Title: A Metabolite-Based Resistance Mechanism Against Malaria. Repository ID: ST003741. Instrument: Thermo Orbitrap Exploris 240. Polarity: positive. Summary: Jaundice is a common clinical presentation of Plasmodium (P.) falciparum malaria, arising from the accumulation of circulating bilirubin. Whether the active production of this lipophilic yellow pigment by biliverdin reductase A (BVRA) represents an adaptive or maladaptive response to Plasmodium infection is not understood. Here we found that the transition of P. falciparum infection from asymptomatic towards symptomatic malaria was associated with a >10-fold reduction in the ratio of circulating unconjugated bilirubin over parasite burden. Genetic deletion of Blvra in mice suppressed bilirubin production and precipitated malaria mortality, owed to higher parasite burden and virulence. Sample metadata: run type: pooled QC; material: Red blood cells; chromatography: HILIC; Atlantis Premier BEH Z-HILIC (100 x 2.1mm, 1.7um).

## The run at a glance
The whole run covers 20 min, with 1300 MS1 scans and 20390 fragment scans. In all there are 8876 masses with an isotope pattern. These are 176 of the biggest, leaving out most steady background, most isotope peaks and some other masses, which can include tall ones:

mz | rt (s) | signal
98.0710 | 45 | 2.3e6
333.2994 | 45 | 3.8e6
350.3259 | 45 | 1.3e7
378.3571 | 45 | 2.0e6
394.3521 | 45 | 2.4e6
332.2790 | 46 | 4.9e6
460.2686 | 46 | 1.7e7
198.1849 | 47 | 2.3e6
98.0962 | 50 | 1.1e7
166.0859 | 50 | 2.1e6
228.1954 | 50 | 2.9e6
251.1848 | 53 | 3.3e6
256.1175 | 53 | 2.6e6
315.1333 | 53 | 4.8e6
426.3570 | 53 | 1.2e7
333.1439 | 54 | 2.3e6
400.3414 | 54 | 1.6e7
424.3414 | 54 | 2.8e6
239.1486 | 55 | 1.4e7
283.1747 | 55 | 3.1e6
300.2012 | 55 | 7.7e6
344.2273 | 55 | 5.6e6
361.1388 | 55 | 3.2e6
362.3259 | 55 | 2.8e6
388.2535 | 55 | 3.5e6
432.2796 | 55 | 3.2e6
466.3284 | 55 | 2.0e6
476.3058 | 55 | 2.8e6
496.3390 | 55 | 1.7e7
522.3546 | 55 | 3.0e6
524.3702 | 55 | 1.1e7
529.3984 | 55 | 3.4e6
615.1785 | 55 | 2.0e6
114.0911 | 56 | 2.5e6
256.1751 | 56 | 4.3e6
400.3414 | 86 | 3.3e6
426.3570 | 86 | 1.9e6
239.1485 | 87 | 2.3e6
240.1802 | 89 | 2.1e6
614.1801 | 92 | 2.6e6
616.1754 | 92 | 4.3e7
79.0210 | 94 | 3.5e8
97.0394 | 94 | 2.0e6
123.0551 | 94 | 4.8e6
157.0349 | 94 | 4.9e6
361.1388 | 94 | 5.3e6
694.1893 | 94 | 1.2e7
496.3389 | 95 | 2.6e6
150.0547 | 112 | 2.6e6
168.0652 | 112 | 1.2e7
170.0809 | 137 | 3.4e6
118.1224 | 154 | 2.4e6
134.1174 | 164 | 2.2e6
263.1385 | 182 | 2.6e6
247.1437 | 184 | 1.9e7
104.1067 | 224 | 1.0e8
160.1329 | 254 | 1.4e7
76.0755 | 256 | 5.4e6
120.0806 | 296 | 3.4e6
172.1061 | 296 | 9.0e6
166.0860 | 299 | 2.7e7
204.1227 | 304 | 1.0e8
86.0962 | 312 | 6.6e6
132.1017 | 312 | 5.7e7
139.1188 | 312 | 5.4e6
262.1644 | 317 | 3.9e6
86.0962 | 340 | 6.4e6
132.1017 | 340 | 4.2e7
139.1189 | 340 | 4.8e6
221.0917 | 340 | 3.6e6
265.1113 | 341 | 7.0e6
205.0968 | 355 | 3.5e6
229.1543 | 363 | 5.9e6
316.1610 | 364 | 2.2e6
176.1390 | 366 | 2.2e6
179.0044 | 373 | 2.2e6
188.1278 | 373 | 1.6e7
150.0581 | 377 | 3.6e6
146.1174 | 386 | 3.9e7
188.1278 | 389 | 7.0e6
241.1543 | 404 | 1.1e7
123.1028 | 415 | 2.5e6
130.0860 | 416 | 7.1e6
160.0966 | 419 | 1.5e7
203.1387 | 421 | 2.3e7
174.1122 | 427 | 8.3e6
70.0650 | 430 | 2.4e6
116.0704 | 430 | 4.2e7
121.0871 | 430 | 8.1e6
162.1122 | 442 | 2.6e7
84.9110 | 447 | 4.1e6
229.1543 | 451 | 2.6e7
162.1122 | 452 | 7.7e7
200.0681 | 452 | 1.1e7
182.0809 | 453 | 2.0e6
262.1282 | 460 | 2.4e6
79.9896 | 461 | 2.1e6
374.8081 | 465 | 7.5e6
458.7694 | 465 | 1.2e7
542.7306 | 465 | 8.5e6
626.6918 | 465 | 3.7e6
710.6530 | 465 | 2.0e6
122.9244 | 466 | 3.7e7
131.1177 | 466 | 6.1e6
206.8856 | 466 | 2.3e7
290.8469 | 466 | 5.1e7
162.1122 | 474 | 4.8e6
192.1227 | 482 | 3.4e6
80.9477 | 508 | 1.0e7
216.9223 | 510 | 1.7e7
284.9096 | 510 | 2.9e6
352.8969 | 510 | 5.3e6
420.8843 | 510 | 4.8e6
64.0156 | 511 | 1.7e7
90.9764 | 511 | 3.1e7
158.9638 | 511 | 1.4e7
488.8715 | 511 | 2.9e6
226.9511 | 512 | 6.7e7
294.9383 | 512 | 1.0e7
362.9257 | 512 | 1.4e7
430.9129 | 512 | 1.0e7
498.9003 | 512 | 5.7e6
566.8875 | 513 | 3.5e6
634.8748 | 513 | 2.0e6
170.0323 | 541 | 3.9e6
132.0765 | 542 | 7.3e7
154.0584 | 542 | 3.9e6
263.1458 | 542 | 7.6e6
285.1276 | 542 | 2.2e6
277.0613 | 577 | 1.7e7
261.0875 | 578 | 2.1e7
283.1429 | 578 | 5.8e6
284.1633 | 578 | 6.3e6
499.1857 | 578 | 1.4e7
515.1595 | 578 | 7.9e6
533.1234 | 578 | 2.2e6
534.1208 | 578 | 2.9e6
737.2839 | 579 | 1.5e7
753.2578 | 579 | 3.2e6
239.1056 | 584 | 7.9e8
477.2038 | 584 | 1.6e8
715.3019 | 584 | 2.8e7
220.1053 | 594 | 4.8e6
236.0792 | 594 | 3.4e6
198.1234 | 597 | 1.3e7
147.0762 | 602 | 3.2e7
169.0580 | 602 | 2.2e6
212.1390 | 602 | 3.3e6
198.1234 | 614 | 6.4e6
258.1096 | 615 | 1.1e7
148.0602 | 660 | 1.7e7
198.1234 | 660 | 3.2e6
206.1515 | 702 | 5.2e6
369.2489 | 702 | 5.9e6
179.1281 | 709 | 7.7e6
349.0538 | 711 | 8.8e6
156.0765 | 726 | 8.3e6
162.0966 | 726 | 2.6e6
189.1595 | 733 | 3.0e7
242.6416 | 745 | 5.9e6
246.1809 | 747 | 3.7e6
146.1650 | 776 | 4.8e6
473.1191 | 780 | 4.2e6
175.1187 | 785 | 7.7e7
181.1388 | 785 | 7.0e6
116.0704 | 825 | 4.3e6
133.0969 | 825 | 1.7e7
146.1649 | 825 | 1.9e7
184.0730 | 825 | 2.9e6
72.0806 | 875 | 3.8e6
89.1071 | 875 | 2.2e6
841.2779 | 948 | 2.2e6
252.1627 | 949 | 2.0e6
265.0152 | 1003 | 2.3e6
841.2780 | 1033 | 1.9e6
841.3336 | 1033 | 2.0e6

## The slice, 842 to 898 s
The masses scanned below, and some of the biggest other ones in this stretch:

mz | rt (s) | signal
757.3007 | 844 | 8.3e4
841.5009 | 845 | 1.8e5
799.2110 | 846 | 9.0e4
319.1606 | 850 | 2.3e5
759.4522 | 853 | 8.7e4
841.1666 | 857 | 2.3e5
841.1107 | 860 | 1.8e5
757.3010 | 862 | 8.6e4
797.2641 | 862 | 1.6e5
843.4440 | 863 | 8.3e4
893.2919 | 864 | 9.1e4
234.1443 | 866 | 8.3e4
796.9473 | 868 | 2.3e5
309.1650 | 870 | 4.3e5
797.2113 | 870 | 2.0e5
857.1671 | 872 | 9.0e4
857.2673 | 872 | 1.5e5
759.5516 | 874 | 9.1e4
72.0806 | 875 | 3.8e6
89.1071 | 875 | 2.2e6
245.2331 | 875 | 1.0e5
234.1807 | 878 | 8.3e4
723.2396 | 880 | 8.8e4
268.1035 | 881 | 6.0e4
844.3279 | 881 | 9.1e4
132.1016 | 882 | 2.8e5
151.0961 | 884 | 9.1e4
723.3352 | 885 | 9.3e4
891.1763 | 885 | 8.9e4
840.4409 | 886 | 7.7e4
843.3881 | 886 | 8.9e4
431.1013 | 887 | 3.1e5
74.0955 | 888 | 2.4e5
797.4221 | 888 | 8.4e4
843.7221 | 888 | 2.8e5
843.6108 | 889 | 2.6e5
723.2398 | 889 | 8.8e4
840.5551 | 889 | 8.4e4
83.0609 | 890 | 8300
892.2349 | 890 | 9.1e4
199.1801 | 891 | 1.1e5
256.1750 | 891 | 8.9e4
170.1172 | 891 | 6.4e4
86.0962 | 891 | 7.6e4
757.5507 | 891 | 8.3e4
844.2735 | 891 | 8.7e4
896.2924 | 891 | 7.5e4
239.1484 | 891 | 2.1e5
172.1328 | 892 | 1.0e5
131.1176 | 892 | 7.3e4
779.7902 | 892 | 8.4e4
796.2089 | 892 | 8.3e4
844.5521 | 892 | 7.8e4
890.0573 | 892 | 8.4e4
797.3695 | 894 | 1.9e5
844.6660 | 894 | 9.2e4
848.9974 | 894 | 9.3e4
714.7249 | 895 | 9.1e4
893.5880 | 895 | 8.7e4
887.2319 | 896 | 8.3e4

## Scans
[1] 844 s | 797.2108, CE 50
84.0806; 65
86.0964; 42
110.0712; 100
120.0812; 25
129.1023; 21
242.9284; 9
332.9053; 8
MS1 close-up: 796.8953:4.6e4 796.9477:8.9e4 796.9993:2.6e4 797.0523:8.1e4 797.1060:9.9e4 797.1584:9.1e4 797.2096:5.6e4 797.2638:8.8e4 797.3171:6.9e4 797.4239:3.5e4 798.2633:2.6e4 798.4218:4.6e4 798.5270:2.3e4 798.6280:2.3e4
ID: Small ions: 129.1023 C6H13N2O+, 110.0712 C5H8N3+, 86.0964 C5H12N+, 84.0806 C5H10N+. Commonly read as 110.0712 (histidine immonium), 86.0964 (leucine or isoleucine immonium), 84.0806 (lysine or pipecolate immonium), though other structures fit. The spectrum may be mixed.

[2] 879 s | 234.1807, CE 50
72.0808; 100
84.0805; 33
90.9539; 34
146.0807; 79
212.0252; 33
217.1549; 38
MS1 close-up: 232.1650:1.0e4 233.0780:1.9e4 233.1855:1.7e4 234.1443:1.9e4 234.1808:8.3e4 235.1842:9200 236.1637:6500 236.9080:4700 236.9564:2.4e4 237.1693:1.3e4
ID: Ion C10H24N3O3+, likely [M+H]+ of C10H23N3O3; structure open.
Annotated peaks: 217.1549 C10H21N2O3+ | 146.0807 C6H12NO3+ | 84.0805 C5H10N+ | 72.0808 C4H10N+
Ranked candidates for C10H23N3O3 [M+H]+: 0.17 NCCCCNCCCNC(=O)C(O)CO (in silico) | 0.05 NCCCNCCCCNC(=O)C(O)CO (in silico) | 0.78 something else

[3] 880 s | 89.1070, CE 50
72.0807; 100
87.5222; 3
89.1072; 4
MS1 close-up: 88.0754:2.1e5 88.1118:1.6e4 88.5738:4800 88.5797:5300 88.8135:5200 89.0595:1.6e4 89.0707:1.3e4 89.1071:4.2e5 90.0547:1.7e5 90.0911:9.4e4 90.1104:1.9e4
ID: [M+H]+ of C4H12N2, probably Putrescine, NCCCCN. This scan alone may not settle the call.
Annotated peaks: 89.1072 C4H13N2+ precursor | 72.0807 C4H10N+
Ranked candidates for C4H12N2 [M+H]+: 0.89 Putrescine, NCCCCN | 0.11 something else

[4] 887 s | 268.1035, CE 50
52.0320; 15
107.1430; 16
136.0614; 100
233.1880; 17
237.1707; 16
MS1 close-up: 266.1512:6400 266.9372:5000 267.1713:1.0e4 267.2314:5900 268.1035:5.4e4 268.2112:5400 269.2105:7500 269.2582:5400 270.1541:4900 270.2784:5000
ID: The ion is C10H14N5O4+.
Annotated peaks: 136.0614 C5H6N5+
Ranked candidates for C10H13N5O4 [M+H]+: 0.15 2-(hydroxymethyl)-5-(2-imino-1H-purin-9-yl)oxolane-3,4-diol, N=c1nc2c(c[nH]1)ncn2C1OC(CO)C(O)C1O | 0.06 Adenosine, Nc1ncnc2c1ncn2C1OC(CO)C(O)C1O | 0.04 2-(6-aminopurin-9-yl)oxane-3,4,5-triol, Nc1ncnc2c1ncn2C1OCC(O)C(O)C1O | 0.75 something else

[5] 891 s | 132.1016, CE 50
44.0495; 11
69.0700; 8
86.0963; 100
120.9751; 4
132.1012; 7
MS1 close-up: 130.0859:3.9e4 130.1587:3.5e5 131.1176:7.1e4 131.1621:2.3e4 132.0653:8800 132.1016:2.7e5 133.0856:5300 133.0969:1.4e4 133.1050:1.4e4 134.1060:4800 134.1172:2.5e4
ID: Likely Leucine, CC(C)CC(N)C(=O)O or a close isomer (C6H13NO2, [M+H]+). Class: Carboxylic acids and derivatives.
Annotated peaks: 132.1012 C6H14NO2+ precursor | 86.0963 C5H12N+ | 69.0700 C5H9+ | 44.0495 C2H6N+

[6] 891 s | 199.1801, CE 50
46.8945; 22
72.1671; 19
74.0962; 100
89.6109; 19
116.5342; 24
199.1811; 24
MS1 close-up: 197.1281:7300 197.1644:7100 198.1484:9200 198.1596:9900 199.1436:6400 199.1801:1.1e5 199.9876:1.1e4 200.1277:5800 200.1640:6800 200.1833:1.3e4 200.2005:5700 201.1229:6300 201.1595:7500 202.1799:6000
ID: Ion C11H23N2O+, likely [M+H]+ of C11H22N2O; structure open. Class: Organic carbonic acids and derivatives. This scan alone may not settle the call.
Annotated peaks: 199.1811 C11H23N2O+ precursor | 74.0962 C4H12N+
Ranked candidates for C11H22N2O [M+H]+: 0.22 3-cyclohexyl-1,1-diethylurea, CCN(CC)C(=O)NC1CCCCC1 | 0.78 something else

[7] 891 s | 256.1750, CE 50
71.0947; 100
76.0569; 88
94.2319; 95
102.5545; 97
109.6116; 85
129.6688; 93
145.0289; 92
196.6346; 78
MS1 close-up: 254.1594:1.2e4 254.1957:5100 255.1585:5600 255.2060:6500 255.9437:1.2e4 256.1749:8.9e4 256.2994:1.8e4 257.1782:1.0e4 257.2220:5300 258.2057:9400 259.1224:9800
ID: Ion formula probably C10H26NO6+. This ion alone may not settle the call. Much of the strong signal is not assigned to this ion.

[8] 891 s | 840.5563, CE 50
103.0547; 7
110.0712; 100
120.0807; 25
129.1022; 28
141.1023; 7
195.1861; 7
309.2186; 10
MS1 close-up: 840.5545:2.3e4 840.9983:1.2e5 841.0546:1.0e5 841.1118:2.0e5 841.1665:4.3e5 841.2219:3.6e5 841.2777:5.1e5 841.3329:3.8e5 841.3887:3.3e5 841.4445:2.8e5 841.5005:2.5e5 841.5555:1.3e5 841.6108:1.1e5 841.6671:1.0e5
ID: Small ions: 141.1023 C7H13N2O+, 129.1022 C6H13N2O+, 120.0807 C8H10N+, 110.0712 C5H8N3+. Commonly read as 120.0807 (phenylalanine immonium), 110.0712 (histidine immonium), though other structures fit. The spectrum may be mixed.

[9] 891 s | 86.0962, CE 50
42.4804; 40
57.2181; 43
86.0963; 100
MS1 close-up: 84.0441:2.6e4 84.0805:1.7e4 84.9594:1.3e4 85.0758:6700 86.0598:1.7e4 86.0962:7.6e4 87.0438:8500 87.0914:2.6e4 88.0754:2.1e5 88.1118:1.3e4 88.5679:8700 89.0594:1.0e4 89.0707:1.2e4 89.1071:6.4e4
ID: The ion is C5H12N+. This scan alone may not settle the call.

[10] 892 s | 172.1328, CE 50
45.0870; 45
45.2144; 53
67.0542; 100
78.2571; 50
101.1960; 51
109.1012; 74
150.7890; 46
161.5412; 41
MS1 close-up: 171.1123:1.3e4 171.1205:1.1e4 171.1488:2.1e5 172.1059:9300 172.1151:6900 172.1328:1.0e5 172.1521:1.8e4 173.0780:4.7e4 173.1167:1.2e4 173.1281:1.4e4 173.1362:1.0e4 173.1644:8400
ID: The ion is C9H18NO2+. Much of the strong signal is not assigned to this ion.

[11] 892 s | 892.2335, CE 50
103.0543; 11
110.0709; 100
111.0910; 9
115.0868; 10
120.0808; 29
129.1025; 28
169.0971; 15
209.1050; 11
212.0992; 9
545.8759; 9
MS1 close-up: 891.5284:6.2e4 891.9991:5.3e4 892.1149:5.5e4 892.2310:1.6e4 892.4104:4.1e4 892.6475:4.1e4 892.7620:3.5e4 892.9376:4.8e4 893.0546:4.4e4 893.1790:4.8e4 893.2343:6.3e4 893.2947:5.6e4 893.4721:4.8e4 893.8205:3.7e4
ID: Small ions: 169.0971 C8H13N2O2+, 129.1025 C6H13N2O+, 120.0808 C8H10N+, 115.0868 C5H11N2O+, 110.0709 C5H8N3+, 103.0543 C8H7+. Commonly read as 120.0808 (phenylalanine immonium), 110.0709 (histidine immonium), though other structures fit. The spectrum may be mixed.

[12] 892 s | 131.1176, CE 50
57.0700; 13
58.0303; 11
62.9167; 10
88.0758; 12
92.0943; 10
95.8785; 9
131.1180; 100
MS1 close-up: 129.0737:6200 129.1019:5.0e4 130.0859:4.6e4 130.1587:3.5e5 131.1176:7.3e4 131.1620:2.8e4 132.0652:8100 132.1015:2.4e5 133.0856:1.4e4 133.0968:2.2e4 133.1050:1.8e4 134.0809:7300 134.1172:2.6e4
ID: Ion formula probably C6H15N2O+.

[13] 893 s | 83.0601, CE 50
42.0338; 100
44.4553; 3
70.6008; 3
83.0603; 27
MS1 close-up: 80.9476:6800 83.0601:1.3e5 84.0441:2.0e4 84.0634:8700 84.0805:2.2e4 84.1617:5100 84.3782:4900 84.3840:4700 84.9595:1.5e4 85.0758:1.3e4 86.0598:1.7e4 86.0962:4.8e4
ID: The ion is C4H7N2+. This scan alone may not settle the call.
Annotated peaks: 83.0603 C4H7N2+ precursor | 42.0338 C2H4N+

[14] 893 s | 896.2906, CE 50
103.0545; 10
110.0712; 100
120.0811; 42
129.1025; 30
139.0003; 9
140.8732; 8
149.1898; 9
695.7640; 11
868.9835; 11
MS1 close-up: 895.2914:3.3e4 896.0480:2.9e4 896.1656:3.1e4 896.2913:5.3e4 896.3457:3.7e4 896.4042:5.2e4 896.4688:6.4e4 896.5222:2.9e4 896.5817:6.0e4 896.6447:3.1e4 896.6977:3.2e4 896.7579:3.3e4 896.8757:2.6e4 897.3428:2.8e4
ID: Small ions: 129.1025 C6H13N2O+, 120.0811 C8H10N+, 110.0712 C5H8N3+, 103.0545 C8H7+. Commonly read as 120.0811 (phenylalanine immonium), 110.0712 (histidine immonium), though other structures fit. The spectrum may be mixed.

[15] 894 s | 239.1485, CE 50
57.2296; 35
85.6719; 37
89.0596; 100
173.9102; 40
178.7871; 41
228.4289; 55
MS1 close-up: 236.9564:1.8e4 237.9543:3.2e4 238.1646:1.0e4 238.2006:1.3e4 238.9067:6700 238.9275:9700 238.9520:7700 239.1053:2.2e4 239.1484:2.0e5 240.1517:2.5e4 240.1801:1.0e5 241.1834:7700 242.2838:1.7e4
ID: Tentatively pentaethylene glycol, OCCOCCOCCOCCOCCO (C10H22O6, [M+H]+). Much of the strong signal is not assigned to this ion.

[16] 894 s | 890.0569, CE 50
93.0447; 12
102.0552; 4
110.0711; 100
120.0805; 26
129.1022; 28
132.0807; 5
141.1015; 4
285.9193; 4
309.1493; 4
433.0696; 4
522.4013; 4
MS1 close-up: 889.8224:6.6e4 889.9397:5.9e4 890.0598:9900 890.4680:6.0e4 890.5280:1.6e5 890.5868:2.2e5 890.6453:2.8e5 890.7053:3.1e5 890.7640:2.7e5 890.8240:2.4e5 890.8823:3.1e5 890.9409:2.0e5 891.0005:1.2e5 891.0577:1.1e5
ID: Small ions: 129.1022 C6H13N2O+, 120.0805 C8H10N+, 110.0711 C5H8N3+, 93.0447 C5H5N2+. Commonly read as 120.0805 (phenylalanine immonium), 110.0711 (histidine immonium), though other structures fit. The spectrum may be mixed.

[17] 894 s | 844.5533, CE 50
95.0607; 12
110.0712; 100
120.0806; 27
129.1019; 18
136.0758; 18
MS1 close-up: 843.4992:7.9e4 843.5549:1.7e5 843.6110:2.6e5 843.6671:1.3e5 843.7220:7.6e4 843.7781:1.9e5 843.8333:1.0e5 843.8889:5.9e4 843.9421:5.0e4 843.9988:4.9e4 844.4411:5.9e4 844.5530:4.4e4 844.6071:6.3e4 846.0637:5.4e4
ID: Small ions: 136.0758 C8H10NO+, 129.1019 C6H13N2O+, 120.0806 C8H10N+, 110.0712 C5H8N3+, 95.0607 C5H7N2+. Commonly read as 136.0758 (tyrosine immonium), 120.0806 (phenylalanine immonium), 110.0712 (histidine immonium), though other structures fit. The spectrum may be mixed.

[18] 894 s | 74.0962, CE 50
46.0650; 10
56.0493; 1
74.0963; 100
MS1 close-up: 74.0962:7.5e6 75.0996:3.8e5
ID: The ion is C4H12N+. Class: Organonitrogen compounds. May be an in-source fragment.
Annotated peaks: 74.0963 C4H12N+ precursor | 46.0650 C2H8N+

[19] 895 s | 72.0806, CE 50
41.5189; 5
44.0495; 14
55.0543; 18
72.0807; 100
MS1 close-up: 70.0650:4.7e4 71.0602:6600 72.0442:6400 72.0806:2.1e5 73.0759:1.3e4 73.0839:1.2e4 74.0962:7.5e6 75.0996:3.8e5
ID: This mass peaks at the same time as that of scan 3, and together they fit one molecule, C4H12N2, as [M+H]+ there and [M+H-NH3]+ here. That would make the ion C4H10N+.
Annotated peaks: 72.0807 C4H10N+ precursor | 55.0543 C4H7+ | 44.0495 C2H6N+
Ranked candidates for C4H9N [M+H]+: 0.18 Pyrrolidine, C1CCNC1 | 0.03 butan-1-imine, CCCC=N | 0.79 something else

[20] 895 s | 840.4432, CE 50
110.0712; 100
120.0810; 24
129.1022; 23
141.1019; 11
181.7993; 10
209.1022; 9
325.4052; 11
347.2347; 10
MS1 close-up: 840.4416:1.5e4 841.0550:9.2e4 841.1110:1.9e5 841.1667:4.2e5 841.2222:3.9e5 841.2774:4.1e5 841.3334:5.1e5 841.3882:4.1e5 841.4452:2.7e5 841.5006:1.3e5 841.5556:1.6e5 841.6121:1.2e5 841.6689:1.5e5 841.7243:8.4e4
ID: Small ions: 141.1019 C7H13N2O+, 129.1022 C6H13N2O+, 120.0810 C8H10N+, 110.0712 C5H8N3+. Commonly read as 120.0810 (phenylalanine immonium), 110.0712 (histidine immonium), though other structures fit. The spectrum may be mixed.

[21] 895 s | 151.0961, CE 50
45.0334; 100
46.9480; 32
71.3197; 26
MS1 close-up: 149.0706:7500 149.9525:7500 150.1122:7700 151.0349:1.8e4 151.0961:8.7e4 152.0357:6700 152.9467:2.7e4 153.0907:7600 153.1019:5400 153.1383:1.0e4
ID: [M+H]+ of C6H14O4, probably Triethylene glycol, OCCOCCOCCO. This scan alone may not settle the call.
Annotated peaks: 45.0334 C2H5O+
Ranked candidates for C6H14O4 [M+H]+: 0.72 Triethylene glycol, OCCOCCOCCO | 0.28 something else

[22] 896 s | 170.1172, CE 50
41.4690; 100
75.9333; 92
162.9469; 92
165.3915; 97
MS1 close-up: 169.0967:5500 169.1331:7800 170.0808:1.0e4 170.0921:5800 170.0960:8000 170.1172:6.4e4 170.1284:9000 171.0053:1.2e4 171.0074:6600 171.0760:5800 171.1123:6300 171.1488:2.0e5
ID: The ion is C9H16NO2+. This scan alone may not settle the call. Much of the strong signal is not assigned to this ion.

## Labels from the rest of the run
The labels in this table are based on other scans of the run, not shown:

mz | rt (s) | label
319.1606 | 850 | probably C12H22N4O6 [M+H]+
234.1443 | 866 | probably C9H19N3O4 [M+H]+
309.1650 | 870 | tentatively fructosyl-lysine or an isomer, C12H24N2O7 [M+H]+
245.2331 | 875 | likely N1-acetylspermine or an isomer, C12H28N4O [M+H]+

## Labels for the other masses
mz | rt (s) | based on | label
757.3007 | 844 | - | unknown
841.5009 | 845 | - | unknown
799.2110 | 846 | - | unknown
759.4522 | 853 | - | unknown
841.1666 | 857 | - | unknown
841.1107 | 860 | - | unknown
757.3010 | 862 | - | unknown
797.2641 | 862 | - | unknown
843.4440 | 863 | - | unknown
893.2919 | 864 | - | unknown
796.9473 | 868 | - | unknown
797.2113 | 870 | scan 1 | unknown
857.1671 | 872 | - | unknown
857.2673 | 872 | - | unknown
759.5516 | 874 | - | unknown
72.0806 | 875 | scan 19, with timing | probably [M+H-NH3]+ of the molecule that gives 89.1071 (likely Putrescine)
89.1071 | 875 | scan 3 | likely Putrescine, C4H12N2 [M+H]+
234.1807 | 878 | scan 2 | probably C10H23N3O3 [M+H]+
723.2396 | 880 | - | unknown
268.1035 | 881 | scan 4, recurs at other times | C10H14N5O4+ (perhaps background, or a peak's tail)
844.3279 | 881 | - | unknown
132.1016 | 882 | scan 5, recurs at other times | likely Leucine or an isomer, C6H13NO2 [M+H]+ (perhaps background, or a peak's tail)
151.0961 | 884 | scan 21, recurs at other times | likely Triethylene glycol, C6H14O4 [M+H]+, usually a lab contaminant (perhaps background, or a peak's tail)
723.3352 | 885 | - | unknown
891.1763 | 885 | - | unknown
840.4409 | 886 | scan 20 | unknown
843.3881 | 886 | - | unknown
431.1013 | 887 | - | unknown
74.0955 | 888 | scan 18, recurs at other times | C4H12N+ (perhaps background, or a peak's tail)
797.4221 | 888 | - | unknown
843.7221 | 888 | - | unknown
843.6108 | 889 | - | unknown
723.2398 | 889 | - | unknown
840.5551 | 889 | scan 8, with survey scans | probably an isotope peak of 839.8845
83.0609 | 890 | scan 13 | probably C4H7N2+
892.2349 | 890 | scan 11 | unknown
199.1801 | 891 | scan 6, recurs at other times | probably C11H22N2O [M+H]+ (perhaps background, or a peak's tail)
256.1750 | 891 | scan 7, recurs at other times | tentatively C10H26NO6+ (the spectrum may be mixed) (perhaps background, or a peak's tail)
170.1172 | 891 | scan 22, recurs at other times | probably C9H16NO2+ (the spectrum may be mixed) (perhaps background, or a peak's tail)
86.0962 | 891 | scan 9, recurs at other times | probably C5H12N+ (perhaps background, or a peak's tail)
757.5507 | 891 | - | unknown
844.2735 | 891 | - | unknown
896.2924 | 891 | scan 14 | unknown
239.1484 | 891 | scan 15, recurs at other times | tentatively pentaethylene glycol, C10H22O6 [M+H]+ (the spectrum may be mixed), usually a lab contaminant (perhaps background, or a peak's tail)
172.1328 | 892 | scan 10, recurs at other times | probably C9H18NO2+ (the spectrum may be mixed) (perhaps background, or a peak's tail)
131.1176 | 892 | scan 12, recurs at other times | tentatively C6H15N2O+ (perhaps background, or a peak's tail)
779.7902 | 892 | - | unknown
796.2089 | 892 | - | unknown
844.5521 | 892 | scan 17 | unknown
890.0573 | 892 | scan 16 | unknown
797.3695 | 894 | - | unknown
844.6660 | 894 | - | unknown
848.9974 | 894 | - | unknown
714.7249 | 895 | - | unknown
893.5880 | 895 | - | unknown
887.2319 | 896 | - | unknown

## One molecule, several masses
- At 875 s, 2 masses probably come from one molecule, likely Putrescine (C4H12N2): 89.1071 [M+H]+ and 72.0806 [M+H-NH3]+.